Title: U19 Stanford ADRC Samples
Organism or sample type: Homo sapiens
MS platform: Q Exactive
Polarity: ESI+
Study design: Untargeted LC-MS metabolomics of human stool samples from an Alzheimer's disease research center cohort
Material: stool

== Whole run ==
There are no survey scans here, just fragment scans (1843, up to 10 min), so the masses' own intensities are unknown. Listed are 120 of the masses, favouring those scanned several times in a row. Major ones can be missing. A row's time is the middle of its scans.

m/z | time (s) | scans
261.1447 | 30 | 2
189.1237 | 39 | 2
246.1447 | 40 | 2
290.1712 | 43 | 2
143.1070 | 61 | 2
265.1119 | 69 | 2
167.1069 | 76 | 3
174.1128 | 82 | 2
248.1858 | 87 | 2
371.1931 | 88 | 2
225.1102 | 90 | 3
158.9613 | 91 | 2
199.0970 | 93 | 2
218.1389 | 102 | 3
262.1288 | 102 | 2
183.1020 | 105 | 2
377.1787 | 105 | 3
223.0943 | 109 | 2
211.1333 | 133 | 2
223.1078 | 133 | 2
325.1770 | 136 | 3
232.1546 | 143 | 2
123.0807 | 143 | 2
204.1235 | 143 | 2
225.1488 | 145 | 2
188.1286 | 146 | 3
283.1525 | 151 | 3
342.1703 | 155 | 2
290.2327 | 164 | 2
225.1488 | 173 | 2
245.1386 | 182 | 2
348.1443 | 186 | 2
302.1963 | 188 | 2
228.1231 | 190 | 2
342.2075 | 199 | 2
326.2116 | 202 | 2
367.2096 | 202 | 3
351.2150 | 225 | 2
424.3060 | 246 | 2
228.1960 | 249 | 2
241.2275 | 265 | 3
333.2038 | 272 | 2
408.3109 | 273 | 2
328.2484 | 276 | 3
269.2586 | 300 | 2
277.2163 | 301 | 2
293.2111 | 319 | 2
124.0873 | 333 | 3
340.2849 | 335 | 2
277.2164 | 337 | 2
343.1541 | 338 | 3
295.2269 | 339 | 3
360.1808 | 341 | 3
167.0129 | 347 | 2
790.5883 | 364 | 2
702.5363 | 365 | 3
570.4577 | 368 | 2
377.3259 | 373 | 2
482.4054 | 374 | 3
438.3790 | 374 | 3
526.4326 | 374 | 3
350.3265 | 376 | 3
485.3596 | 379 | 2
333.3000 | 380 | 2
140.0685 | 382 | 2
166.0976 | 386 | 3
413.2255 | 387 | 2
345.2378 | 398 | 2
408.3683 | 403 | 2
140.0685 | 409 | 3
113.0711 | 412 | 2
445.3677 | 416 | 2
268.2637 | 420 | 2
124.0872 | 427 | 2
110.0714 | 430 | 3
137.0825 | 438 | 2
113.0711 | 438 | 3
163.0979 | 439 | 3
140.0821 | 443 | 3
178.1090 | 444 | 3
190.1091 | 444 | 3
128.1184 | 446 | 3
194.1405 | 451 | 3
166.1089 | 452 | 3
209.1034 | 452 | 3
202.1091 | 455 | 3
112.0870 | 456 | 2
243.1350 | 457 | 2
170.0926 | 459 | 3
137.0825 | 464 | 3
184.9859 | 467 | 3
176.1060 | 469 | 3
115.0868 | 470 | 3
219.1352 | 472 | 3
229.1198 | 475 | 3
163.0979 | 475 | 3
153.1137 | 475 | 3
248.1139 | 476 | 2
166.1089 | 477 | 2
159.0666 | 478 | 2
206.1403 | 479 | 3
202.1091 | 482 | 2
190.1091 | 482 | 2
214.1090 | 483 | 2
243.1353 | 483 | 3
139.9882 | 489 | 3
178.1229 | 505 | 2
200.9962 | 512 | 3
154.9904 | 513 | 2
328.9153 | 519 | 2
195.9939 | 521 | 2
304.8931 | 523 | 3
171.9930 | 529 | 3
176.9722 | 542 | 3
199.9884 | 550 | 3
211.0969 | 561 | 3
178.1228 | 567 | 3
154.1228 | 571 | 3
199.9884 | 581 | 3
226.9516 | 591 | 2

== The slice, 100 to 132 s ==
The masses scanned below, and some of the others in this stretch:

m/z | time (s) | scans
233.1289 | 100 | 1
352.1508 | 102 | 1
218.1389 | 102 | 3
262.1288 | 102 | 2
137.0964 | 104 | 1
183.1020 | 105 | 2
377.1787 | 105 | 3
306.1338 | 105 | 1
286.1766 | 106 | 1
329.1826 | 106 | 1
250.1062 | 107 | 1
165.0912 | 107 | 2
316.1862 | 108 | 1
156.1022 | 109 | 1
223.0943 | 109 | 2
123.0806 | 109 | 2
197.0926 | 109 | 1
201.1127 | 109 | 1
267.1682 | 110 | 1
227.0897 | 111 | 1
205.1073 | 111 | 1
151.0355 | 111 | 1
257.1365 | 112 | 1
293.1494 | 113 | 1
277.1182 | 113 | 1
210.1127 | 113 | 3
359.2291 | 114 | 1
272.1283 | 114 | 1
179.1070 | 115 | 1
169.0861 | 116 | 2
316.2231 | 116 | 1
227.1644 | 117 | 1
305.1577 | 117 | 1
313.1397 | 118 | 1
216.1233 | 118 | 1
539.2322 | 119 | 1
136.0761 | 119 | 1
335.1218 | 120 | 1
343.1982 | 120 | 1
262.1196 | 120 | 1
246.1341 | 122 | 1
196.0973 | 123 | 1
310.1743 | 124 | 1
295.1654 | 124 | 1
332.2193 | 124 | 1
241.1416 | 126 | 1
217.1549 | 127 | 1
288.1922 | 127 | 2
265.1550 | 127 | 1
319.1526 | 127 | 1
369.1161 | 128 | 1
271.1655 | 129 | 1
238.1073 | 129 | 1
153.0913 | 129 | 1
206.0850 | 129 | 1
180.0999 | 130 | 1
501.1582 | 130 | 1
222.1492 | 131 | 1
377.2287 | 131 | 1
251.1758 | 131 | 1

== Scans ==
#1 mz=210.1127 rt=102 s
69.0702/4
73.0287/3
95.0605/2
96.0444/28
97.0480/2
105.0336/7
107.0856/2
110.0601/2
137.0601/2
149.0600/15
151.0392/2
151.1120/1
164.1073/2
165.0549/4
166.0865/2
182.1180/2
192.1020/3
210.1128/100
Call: Composition C11H16NO3+; not identified further.
Fragment ions:
- 69.0702 C5H9+
- 73.0287 C3H5O2+
- 96.0444 C5H6NO+
- 105.0336 C7H5O+
- 107.0856 C8H11+
- 110.0601 C6H8NO+
- 137.0601 C8H9O2+
- 149.0600 C9H9O2+
- 151.0392 C8H7O3+
- 151.1120 C10H15O+
- 164.1073 C10H14NO+
- 165.0549 C9H9O3+
- 166.0865 C9H12NO2+
- 182.1180 C10H16NO2+
- 192.1020 C11H14NO2+
- 210.1128 C11H16NO3+ (precursor)

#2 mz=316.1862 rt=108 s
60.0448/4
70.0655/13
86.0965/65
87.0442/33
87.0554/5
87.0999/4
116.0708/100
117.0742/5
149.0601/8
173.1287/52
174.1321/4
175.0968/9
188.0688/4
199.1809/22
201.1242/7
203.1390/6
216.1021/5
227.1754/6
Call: Likely formula C14H25N3O5 ([M+H]+, ion C14H26N3O5+). Likely class: Carboxylic acids and derivatives.
Ranked candidates for C14H25N3O5 [M+H]+:
- Ser-Ile-Pro, CCC(C)C(NC(=O)C(N)CO)C(=O)N1CCCC1C(=O)O 17%
- Ser-Leu-Pro, CC(C)CC(NC(=O)C(N)CO)C(=O)N1CCCC1C(=O)O 5%
- Ile-Ser-Pro, CCC(C)C(N)C(=O)NC(CO)C(=O)N1CCCC1C(=O)O 5%
- something else 73%
Fragment ions:
- 60.0448 C2H6NO+
- 70.0655 C4H8N+
- 86.0965 C5H12N+
- 87.0442 C4H7O2+
- 87.0554 C3H7N2O+
- 116.0708 C5H10NO2+
- 149.0601 C9H9O2+
- 173.1287 C8H17N2O2+
- 175.0968 C8H15O4+
- 199.1809 C11H23N2O+
- 201.1242 C9H17N2O3+
- 203.1390 C9H19N2O3+
- 216.1021 C13H14NO2+
- 227.1754 C12H23N2O2+

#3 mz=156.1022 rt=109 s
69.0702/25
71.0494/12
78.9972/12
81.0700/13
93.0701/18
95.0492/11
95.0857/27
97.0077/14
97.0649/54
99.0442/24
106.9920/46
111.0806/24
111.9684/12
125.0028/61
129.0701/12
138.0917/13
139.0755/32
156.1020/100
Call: Likely formula C8H13NO2 ([M+H]+, ion C8H14NO2+).
Fragment ions:
- 69.0702 C5H9+
- 71.0494 C4H7O+
- 81.0700 C6H9+
- 93.0701 C7H9+
- 95.0492 C6H7O+
- 95.0857 C7H11+
- 97.0649 C6H9O+
- 99.0442 C5H7O2+
- 111.0806 C7H11O+
- 138.0917 C8H12NO+
- 139.0755 C8H11O2+
- 156.1020 C8H14NO2+ (precursor)

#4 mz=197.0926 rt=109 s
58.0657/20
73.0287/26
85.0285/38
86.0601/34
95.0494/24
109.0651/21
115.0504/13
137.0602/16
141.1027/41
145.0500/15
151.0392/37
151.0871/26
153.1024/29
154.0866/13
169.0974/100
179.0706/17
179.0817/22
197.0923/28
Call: Formula C9H12N2O3 ([M+H]+), rings plus double bonds: 5. No structure assigned.
Fragment ions:
- 58.0657 C3H8N+
- 73.0287 C3H5O2+
- 85.0285 C4H5O2+
- 86.0601 C4H8NO+
- 95.0494 C6H7O+
- 109.0651 C7H9O+
- 115.0504 C4H7N2O2+
- 137.0602 C8H9O2+
- 141.1027 C7H13N2O+
- 151.0392 C8H7O3+
- 151.0871 C8H11N2O+
- 153.1024 C8H13N2O+
- 154.0866 C8H12NO2+
- 169.0974 C8H13N2O2+
- 179.0817 C9H11N2O2+
- 197.0923 C9H13N2O3+ (precursor)

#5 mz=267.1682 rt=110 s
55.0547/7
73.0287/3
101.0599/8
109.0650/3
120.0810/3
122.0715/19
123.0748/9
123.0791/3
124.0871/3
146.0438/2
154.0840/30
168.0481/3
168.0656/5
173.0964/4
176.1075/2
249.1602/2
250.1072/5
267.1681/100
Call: By mass alone: 101.0599 C5H9O2+, 73.0287 C3H5O2+, 55.0547 C4H7+.

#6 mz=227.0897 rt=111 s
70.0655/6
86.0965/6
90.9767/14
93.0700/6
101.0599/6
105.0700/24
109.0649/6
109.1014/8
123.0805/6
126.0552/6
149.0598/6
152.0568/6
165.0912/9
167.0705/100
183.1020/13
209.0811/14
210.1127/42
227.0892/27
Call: Likely formula C9H16O5 ([M+Na]+, ion C9H16NaO5+). This ion alone may not settle the call.
Fragment ions:
- 93.0700 C7H9+
- 101.0599 C5H9O2+
- 105.0700 C8H9+
- 109.0649 C7H9O+
- 109.1014 C8H13+
- 123.0805 C8H11O+
- 149.0598 C9H9O2+
- 167.0705 C9H11O3+
- 227.0892 C9H16NaO5+ (precursor)

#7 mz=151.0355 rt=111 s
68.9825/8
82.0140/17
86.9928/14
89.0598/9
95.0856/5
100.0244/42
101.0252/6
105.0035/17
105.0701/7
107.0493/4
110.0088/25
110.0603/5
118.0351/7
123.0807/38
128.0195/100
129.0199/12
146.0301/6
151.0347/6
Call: Likely magnesium adduct ion: MgC5H7N2O2+.

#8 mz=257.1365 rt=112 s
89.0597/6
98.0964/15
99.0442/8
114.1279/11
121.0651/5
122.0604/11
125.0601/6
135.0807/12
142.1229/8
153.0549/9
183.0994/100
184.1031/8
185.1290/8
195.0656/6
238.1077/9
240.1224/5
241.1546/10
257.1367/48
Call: Likely formula C11H22O5 ([M+Na]+, ion C11H22NaO5+). A better scan would help confirm this.
Fragment ions:
- 89.0597 C4H9O2+
- 99.0442 C5H7O2+
- 121.0651 C8H9O+
- 125.0601 C7H9O2+
- 135.0807 C9H11O+
- 183.0994 C8H16NaO3+
- 257.1367 C11H22NaO5+ (precursor)

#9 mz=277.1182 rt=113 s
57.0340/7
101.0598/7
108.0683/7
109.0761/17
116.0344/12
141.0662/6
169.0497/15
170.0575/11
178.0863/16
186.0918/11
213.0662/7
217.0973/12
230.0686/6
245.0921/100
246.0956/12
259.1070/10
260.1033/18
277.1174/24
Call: Likely formula C14H16N2O4 ([M+H]+, ion C14H17N2O4+).
Fragment ions:
- 57.0340 C3H5O+
- 101.0598 C5H9O2+
- 109.0761 C6H9N2+
- 116.0344 C4H6NO3+
- 141.0662 C6H9N2O2+
- 169.0497 C8H9O4+
- 170.0575 C8H10O4+•
- 178.0863 C10H12NO2+
- 186.0918 C12H12NO+
- 213.0662 C12H9N2O2+
- 217.0973 C12H13N2O2+
- 245.0921 C13H13N2O3+
- 277.1174 C14H17N2O4+ (precursor)

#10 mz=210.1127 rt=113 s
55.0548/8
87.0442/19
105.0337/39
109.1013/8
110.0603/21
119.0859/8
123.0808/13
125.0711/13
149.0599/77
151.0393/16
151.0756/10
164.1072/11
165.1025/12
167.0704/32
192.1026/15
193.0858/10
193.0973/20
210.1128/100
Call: Composition C11H16NO3+; not identified further.
Fragment ions:
- 55.0548 C4H7+
- 87.0442 C4H7O2+
- 105.0337 C7H5O+
- 109.1013 C8H13+
- 110.0603 C6H8NO+
- 119.0859 C9H11+
- 123.0808 C8H11O+
- 149.0599 C9H9O2+
- 151.0393 C8H7O3+
- 151.0756 C9H11O2+
- 164.1072 C10H14NO+
- 167.0704 C9H11O3+
- 192.1026 C11H14NO2+
- 193.0858 C11H13O3+
- 210.1128 C11H16NO3+ (precursor)

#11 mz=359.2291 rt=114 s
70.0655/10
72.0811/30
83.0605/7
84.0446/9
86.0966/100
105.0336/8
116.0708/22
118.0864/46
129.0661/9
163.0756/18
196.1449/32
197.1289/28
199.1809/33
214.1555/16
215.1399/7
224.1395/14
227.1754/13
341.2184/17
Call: Likely formula C16H30N4O5 ([M+H]+, ion C16H31N4O5+).
Ranked candidates for C16H30N4O5 [M+H]+:
- Gln-Leu-Val, CC(C)CC(NC(=O)C(N)CCC(N)=O)C(=O)NC(C(=O)O)C(C)C 12%
- Gln-Ile-Val, CCC(C)C(NC(=O)C(N)CCC(N)=O)C(=O)NC(C(=O)O)C(C)C 8%
- something else 80%
Fragment ions:
- 70.0655 C4H8N+
- 72.0811 C4H10N+
- 83.0605 C4H7N2+
- 84.0446 C4H6NO+
- 86.0966 C5H12N+
- 105.0336 C7H5O+
- 116.0708 C5H10NO2+
- 118.0864 C5H12NO2+
- 129.0661 C5H9N2O2+
- 163.0756 C10H11O2+
- 196.1449 C10H18N3O+
- 197.1289 C10H17N2O2+
- 199.1809 C11H23N2O+
- 214.1555 C10H20N3O2+
- 215.1399 C10H19N2O3+
- 224.1395 C11H18N3O2+
- 227.1754 C12H23N2O2+
- 341.2184 C16H29N4O4+

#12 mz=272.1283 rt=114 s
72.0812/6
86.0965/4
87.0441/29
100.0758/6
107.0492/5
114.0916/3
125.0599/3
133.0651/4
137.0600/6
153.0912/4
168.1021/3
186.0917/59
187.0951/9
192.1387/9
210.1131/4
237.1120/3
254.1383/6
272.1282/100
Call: Composition C16H18NO3+; not identified further.
Fragment ions:
- 72.0812 C4H10N+
- 86.0965 C5H12N+
- 87.0441 C4H7O2+
- 100.0758 C5H10NO+
- 107.0492 C7H7O+
- 114.0916 C6H12NO+
- 125.0599 C7H9O2+
- 133.0651 C9H9O+
- 137.0600 C8H9O2+
- 153.0912 C9H13O2+
- 168.1021 C9H14NO2+
- 186.0917 C12H12NO+
- 272.1282 C16H18NO3+ (precursor)

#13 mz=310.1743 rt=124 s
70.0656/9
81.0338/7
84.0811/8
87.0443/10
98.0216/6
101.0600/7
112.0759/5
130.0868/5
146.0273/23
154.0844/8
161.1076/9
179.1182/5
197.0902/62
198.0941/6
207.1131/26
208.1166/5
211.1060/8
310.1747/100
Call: Likely formula C13H25N3O4 ([M+Na]+, ion C13H25N3NaO4+). A better scan would help confirm this.
Fragment ions:
- 70.0656 C4H8N+
- 81.0338 C5H5O+
- 84.0811 C5H10N+
- 87.0443 C4H7O2+
- 98.0216 C2H5NNaO2+
- 101.0600 C5H9O2+
- 112.0759 C6H10NO+
- 130.0868 C6H12NO2+
- 154.0844 C6H13NNaO2+
- 161.1076 C10H13N2+
- 179.1182 C10H15N2O+
- 197.0902 C7H14N2NaO3+
- 207.1131 C11H15N2O2+
- 211.1060 C8H16N2NaO3+
- 310.1747 C13H25N3NaO4+ (precursor)

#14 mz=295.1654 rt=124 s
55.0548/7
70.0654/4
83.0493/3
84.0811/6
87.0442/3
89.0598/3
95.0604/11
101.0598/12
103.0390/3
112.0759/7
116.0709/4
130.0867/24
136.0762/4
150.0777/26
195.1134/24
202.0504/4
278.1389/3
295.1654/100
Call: Tentative composition C15H23N2O4+.
Fragment ions:
- 55.0548 C4H7+
- 70.0654 C4H8N+
- 83.0493 C5H7O+
- 84.0811 C5H10N+
- 87.0442 C4H7O2+
- 95.0604 C5H7N2+
- 101.0598 C5H9O2+
- 103.0390 C4H7O3+
- 112.0759 C6H10NO+
- 116.0709 C5H10NO2+
- 130.0867 C6H12NO2+
- 136.0762 C8H10NO+
- 195.1134 C10H15N2O2+
- 278.1389 C15H20NO4+
- 295.1654 C15H23N2O4+ (precursor)

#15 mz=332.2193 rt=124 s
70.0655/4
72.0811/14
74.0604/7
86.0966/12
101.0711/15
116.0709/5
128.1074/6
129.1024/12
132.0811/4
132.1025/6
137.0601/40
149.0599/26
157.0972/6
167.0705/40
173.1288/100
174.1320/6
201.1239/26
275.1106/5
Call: Likely formula C15H29N3O5 ([M+H]+, ion C15H30N3O5+).
Ranked candidates for C15H29N3O5 [M+H]+:
- Thr-Val-Leu, CC(C)CC(NC(=O)C(NC(=O)C(N)C(C)O)C(C)C)C(=O)O 16%
- Thr-Val-Ile, CCC(C)C(NC(=O)C(NC(=O)C(N)C(C)O)C(C)C)C(=O)O 9%
- something else 75%
Fragment ions:
- 72.0811 C4H10N+
- 74.0604 C3H8NO+
- 86.0966 C5H12N+
- 101.0711 C4H9N2O+
- 116.0709 C5H10NO2+
- 128.1074 C7H14NO+
- 129.1024 C6H13N2O+
- 132.0811 C9H10N+
- 132.1025 C6H14NO2+
- 137.0601 C8H9O2+
- 149.0599 C9H9O2+
- 157.0972 C7H13N2O2+
- 167.0705 C9H11O3+
- 173.1288 C8H17N2O2+
- 201.1239 C9H17N2O3+

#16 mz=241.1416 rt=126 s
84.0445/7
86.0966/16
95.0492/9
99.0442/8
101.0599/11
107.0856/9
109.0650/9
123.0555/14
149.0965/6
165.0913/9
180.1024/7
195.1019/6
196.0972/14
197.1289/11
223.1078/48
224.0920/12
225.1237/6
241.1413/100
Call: By mass alone: 107.0856 C8H11+, 101.0599 C5H9O2+, 95.0492 C6H7O+, 86.0966 C5H12N+.

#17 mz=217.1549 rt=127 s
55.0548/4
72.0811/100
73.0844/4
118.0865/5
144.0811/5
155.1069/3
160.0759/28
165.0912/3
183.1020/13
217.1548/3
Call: Likely formula C10H20N2O3 ([M+H]+, ion C10H21N2O3+). Likely class: Carboxylic acids and derivatives.
Fragment ions:
- 55.0548 C4H7+
- 72.0811 C4H10N+
- 118.0865 C5H12NO2+
- 217.1548 C10H21N2O3+ (precursor)

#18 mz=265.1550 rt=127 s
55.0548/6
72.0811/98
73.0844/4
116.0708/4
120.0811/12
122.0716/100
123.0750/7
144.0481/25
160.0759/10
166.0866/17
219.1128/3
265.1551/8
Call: Composition C14H21N2O3+; not identified further. Likely class: Carboxylic acids and derivatives.
Fragment ions:
- 55.0548 C4H7+
- 72.0811 C4H10N+
- 120.0811 C8H10N+
- 160.0759 C10H10NO+
- 166.0866 C9H12NO2+
- 265.1551 C14H21N2O3+ (precursor)

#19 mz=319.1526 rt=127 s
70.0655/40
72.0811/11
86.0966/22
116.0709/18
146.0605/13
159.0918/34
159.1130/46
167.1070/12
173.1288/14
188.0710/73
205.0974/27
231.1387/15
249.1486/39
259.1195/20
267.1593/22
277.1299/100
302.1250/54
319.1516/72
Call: Likely calcium adduct ion: CaC10H28N2O5Na+.

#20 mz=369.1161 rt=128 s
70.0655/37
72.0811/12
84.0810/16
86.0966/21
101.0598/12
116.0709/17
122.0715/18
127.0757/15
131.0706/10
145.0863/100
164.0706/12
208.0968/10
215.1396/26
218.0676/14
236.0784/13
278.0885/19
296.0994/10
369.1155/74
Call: By mass alone: 145.0863 C7H13O3+, 131.0706 C6H11O3+, 127.0757 C7H11O2+, 122.0715 C6H8N3+, 116.0709 C5H10NO2+, 101.0598 C5H9O2+, 86.0966 C5H12N+, 84.0810 C5H10N+, 72.0811 C4H10N+, 70.0655 C4H8N+. Formula candidates: C13H17N6O7+ 0.22.

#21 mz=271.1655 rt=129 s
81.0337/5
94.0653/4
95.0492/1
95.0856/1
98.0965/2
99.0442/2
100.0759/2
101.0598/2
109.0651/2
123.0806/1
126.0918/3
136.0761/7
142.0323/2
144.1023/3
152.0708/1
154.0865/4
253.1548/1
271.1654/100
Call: Tentative composition C13H23N2O4+.
Fragment ions:
- 81.0337 C5H5O+
- 94.0653 C6H8N+
- 95.0492 C6H7O+
- 95.0856 C7H11+
- 98.0965 C6H12N+
- 99.0442 C5H7O2+
- 100.0759 C5H10NO+
- 101.0598 C5H9O2+
- 109.0651 C7H9O+
- 123.0806 C8H11O+
- 126.0918 C7H12NO+
- 136.0761 C8H10NO+
- 144.1023 C7H14NO2+
- 152.0708 C8H10NO2+
- 154.0865 C8H12NO2+
- 253.1548 C13H21N2O3+
- 271.1654 C13H23N2O4+ (precursor)

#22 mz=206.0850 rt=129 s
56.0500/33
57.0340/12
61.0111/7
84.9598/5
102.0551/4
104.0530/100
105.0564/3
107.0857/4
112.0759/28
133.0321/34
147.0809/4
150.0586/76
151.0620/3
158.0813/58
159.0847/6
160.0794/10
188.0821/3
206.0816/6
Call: [M+H]+ of C8H15NO3S; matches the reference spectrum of CCC(=O)NC(CCSC)C(=O)O.
Fragment ions:
- 56.0500 C3H6N+
- 57.0340 C3H5O+
- 61.0111 C2H5S+
- 102.0551 C4H8NO2+
- 104.0530 C4H10NS+
- 112.0759 C6H10NO+
- 133.0321 C5H9O2S+ from *C(CCSC)C(=O)O
- 150.0586 C5H12NO2S+ from *NC(CCSC)C(=O)O
- 158.0813 C7H12NO3+
- 160.0794 C7H14NOS+

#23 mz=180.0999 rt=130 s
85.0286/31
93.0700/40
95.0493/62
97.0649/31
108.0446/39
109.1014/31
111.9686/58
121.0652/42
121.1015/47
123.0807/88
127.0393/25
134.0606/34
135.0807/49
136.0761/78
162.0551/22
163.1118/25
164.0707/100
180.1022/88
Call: By mass alone: 136.0761 C8H10NO+, 109.1014 C8H13+, 108.0446 C6H6NO+, 97.0649 C6H9O+, 85.0286 C4H5O2+.

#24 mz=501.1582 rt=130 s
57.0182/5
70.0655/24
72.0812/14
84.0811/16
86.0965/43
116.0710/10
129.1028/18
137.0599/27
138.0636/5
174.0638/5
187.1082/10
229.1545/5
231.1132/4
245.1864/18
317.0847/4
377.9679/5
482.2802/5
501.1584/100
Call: By mass alone: 129.1028 C6H13N2O+, 116.0710 C5H10NO2+, 86.0965 C5H12N+, 84.0811 C5H10N+, 72.0812 C4H10N+, 70.0655 C4H8N+.

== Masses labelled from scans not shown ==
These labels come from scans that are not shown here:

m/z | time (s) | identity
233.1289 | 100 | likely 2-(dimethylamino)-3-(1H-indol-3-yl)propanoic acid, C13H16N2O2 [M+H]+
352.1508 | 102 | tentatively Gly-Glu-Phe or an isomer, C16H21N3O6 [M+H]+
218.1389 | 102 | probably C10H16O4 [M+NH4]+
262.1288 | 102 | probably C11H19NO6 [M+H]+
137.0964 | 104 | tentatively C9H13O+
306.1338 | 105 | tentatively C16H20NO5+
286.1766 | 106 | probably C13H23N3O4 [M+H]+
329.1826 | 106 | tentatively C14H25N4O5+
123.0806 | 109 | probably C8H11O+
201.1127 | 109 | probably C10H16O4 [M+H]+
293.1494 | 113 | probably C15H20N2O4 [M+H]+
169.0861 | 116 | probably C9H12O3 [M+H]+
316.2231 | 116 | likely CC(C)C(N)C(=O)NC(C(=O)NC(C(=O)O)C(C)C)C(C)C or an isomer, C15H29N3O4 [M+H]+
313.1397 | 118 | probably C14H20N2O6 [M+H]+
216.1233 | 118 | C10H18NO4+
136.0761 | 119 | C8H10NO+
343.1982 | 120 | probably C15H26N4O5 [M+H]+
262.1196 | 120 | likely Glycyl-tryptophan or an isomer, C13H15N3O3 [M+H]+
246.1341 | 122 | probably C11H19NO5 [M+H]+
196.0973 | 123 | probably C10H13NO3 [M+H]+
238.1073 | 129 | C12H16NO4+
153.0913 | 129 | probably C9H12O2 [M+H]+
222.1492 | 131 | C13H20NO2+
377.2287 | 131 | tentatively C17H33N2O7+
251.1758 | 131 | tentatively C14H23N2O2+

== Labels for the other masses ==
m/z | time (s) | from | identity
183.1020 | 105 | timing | probably [M+H-H2O]+ of the molecule that gives 201.1127 (C10H16O4)
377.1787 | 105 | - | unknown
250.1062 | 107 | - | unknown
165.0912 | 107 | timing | probably [M+H-2H2O]+ of the molecule that gives 201.1127 (C10H16O4)
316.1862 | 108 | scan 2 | probably C14H25N3O5 [M+H]+
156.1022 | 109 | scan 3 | probably C8H13NO2 [M+H]+
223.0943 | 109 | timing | probably [M+Na]+ of the molecule that gives 201.1127 (C10H16O4)
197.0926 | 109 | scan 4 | probably C9H12N2O3 [M+H]+
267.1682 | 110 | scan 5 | unknown
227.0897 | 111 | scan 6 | probably C9H16O5 [M+Na]+
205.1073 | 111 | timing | probably [M+H]+ of the molecule that gives 227.0897 (C9H16O5)
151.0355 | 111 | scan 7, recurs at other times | probably a magnesium adduct ion (perhaps background, or a peak's tail)
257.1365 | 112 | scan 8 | probably C11H22O5 [M+Na]+
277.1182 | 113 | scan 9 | probably C14H16N2O4 [M+H]+
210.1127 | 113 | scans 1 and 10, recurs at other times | C11H16NO3+ (perhaps background, or a peak's tail)
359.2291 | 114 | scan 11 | probably C16H30N4O5 [M+H]+
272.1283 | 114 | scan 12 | C16H18NO3+
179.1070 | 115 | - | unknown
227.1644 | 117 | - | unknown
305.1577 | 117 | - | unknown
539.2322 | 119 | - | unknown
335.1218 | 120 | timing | probably [M+Na]+ of the molecule that gives 313.1397 (C14H20N2O6)
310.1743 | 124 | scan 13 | probably C13H25N3O4 [M+Na]+
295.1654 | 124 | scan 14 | tentatively C15H23N2O4+
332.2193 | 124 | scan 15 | probably C15H29N3O5 [M+H]+
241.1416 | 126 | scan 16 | unknown
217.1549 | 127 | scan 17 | probably C10H20N2O3 [M+H]+
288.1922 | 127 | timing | probably [M+H]+ of the molecule that gives 310.1743 (C13H25N3O4)
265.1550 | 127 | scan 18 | C14H21N2O3+
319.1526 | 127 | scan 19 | probably a calcium adduct ion
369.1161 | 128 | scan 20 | unknown
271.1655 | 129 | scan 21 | tentatively C13H23N2O4+
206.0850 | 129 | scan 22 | putatively CCC(=O)NC(CCSC)C(=O)O, C8H15NO3S [M+H]+
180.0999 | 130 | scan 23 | unknown
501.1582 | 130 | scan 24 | unknown

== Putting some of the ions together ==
- At 109 s, 4 masses probably come from one molecule, C10H16O4: 201.1127 [M+H]+, 223.0943 [M+Na]+, 183.1020 [M+H-H2O]+ and 165.0912 [M+H-2H2O]+.
- At 111 s, 2 masses probably come from one molecule, C9H16O5: 227.0897 [M+Na]+ and 205.1073 [M+H]+.
- At 118 s, 2 masses probably come from one molecule, C14H20N2O6: 313.1397 [M+H]+ and 335.1218 [M+Na]+.
- At 124 s, 2 masses probably come from one molecule, C13H25N3O4: 310.1743 [M+Na]+ and 288.1922 [M+H]+.